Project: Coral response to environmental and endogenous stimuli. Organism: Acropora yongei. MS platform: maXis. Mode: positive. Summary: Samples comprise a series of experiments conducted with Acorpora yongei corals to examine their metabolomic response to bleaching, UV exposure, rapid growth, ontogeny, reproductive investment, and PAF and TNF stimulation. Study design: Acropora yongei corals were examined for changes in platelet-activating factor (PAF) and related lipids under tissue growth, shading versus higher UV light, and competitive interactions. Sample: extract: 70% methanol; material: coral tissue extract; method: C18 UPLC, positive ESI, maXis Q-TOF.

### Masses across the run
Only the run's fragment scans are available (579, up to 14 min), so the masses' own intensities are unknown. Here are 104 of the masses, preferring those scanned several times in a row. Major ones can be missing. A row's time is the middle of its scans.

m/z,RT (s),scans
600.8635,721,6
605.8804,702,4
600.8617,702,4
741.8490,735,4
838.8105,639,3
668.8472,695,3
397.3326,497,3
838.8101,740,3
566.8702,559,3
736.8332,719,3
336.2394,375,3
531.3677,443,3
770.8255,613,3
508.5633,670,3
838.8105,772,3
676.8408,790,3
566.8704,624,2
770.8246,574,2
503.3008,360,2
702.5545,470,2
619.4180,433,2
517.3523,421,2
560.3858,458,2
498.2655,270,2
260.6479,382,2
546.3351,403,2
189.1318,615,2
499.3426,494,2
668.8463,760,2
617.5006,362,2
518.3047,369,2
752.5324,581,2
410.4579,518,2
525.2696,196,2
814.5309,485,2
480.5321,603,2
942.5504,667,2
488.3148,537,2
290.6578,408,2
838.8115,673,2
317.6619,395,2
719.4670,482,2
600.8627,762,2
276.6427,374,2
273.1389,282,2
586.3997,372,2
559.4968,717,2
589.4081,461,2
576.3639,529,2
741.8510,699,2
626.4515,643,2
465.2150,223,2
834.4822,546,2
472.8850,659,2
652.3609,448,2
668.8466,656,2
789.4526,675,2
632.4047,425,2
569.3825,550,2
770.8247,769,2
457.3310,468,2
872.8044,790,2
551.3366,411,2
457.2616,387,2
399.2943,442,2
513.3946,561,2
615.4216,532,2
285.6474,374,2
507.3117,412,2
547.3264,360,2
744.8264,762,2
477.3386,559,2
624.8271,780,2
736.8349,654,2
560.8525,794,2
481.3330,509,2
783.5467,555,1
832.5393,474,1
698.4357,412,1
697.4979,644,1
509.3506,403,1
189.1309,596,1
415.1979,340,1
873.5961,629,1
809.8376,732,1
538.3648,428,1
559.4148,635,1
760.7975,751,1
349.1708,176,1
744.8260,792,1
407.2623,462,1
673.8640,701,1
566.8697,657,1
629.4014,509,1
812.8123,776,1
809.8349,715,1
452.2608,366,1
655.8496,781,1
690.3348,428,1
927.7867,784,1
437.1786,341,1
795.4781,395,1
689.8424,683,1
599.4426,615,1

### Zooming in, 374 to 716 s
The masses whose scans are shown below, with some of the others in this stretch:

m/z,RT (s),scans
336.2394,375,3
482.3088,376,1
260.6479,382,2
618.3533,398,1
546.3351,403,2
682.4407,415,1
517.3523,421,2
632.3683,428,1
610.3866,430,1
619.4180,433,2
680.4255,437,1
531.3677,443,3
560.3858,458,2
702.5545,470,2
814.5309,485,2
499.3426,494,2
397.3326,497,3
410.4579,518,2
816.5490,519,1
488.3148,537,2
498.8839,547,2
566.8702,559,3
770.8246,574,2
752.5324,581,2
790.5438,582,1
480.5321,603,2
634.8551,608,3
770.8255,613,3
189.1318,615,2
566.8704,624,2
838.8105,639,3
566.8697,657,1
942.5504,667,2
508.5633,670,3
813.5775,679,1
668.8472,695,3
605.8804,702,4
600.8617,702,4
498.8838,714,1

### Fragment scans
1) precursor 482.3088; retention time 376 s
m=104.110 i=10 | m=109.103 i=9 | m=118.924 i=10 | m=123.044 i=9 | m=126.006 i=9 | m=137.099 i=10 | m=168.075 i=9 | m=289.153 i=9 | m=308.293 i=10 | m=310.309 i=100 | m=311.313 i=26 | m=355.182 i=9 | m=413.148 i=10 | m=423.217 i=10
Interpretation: Tentative composition C26H44NO7+. The call may need more than this one scan. Estimated probability 0.60.

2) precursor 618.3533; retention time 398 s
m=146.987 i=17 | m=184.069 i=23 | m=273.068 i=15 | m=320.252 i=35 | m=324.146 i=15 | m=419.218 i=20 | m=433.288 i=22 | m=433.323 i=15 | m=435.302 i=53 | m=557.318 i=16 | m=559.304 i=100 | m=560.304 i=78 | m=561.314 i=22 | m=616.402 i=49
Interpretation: Tentatively the lipid LPC 24:6 (C32H54NO7P, [M+Na]+). This ion alone may not settle the call. Estimated probability 0.59.

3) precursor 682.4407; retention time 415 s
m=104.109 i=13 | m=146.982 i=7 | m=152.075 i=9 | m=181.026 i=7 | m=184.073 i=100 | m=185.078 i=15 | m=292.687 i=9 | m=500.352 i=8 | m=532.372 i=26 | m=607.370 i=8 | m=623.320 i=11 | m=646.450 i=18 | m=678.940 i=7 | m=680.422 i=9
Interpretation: Tentative composition C37H65NO8P+.

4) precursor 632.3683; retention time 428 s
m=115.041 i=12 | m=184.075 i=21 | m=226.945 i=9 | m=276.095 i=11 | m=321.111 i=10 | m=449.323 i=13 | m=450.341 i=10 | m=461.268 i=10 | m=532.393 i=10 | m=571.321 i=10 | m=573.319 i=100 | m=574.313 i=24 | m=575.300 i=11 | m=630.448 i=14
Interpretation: Tentative composition C33H56NNaO7P+. This ion alone may not settle the call. Estimated probability 0.70.

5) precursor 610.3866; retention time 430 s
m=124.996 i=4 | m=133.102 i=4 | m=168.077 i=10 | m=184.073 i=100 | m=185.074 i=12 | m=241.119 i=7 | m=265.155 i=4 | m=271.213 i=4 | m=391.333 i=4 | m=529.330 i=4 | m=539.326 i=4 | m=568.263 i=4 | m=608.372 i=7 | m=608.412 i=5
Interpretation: Tentative composition C33H57NO7P+.

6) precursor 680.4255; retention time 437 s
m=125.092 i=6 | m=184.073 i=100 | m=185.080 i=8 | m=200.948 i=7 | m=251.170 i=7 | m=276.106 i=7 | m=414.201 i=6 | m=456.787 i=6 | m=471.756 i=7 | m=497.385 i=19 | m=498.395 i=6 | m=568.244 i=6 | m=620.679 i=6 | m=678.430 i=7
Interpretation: Tentative composition C37H63NO8P+.

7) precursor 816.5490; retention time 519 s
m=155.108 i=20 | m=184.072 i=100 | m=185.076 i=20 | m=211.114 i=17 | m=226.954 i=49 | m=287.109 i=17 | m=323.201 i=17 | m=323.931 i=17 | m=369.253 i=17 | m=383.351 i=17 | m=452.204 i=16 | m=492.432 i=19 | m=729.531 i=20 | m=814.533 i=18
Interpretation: Tentative composition C45H80NNaO8P+. This ion alone may not settle the call.

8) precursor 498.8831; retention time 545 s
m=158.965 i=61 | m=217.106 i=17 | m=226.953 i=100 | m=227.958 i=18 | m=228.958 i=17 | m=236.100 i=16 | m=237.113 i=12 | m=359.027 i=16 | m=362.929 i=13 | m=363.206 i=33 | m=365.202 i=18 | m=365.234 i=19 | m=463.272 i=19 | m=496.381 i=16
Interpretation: Likely inorganic or metal-containing ion. This scan alone may not settle the call. Estimated probability 0.70.

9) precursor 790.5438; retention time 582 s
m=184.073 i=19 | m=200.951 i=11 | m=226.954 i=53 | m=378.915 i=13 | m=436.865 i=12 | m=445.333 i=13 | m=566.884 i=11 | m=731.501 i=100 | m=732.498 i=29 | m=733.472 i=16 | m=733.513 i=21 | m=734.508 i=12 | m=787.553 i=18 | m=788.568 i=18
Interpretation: Tentative composition C43H78NNaO8P+.

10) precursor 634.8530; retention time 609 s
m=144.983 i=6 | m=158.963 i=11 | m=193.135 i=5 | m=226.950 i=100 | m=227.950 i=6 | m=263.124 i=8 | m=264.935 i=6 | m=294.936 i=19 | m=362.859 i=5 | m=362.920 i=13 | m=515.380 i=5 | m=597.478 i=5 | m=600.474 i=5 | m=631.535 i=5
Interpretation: Likely inorganic or metal-containing ion. This scan alone may not settle the call. Estimated probability 0.73.

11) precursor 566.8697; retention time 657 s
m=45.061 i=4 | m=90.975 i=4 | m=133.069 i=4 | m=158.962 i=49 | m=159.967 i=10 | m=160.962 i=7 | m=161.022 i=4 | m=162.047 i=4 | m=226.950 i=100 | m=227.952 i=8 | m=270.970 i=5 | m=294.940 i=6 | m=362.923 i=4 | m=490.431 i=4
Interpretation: Likely inorganic or metal-containing ion. Estimated probability 0.80.

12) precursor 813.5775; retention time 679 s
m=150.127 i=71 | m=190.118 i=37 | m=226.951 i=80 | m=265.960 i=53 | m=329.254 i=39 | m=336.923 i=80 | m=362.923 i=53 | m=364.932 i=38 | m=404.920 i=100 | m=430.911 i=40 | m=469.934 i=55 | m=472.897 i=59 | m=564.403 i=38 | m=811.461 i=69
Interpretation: Tentative composition C44H82N2O9P+. Some main peaks are unassigned, so the spectrum may be mixed.

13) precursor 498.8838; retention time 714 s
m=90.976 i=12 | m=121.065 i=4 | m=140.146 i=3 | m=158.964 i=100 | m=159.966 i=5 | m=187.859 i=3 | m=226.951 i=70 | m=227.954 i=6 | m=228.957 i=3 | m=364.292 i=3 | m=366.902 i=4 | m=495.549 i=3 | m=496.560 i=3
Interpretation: Likely inorganic or metal-containing ion. Estimated probability 0.80.

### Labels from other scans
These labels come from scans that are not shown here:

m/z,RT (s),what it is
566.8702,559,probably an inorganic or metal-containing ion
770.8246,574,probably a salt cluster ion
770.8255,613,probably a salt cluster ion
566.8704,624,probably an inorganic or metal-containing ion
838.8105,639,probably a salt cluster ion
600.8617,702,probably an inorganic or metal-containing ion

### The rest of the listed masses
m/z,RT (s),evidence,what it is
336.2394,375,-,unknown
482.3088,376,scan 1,tentatively C26H44NO7+
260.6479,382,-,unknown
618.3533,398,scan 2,"tentatively LPC 24:6, C32H54NO7P [M+Na]+"
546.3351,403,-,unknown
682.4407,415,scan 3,tentatively C37H65NO8P+
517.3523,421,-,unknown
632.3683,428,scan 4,tentatively C33H56NNaO7P+
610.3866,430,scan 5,tentatively C33H57NO7P+
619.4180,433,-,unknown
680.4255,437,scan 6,tentatively C37H63NO8P+
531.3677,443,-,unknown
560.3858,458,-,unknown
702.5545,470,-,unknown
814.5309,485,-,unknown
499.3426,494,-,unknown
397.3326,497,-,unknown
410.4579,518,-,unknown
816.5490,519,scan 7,tentatively C45H80NNaO8P+
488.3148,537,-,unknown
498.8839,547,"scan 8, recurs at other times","probably an inorganic or metal-containing ion (perhaps background, or a peak's tail)"
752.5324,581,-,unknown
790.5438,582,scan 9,tentatively C43H78NNaO8P+
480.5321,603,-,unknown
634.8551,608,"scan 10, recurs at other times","probably an inorganic or metal-containing ion (perhaps background, or a peak's tail)"
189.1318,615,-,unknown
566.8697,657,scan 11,probably an inorganic or metal-containing ion
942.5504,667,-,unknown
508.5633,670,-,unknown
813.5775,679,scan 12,tentatively C44H82N2O9P+ (the spectrum may be mixed)
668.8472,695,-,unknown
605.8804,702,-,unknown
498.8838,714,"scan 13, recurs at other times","probably an inorganic or metal-containing ion (perhaps background, or a peak's tail)"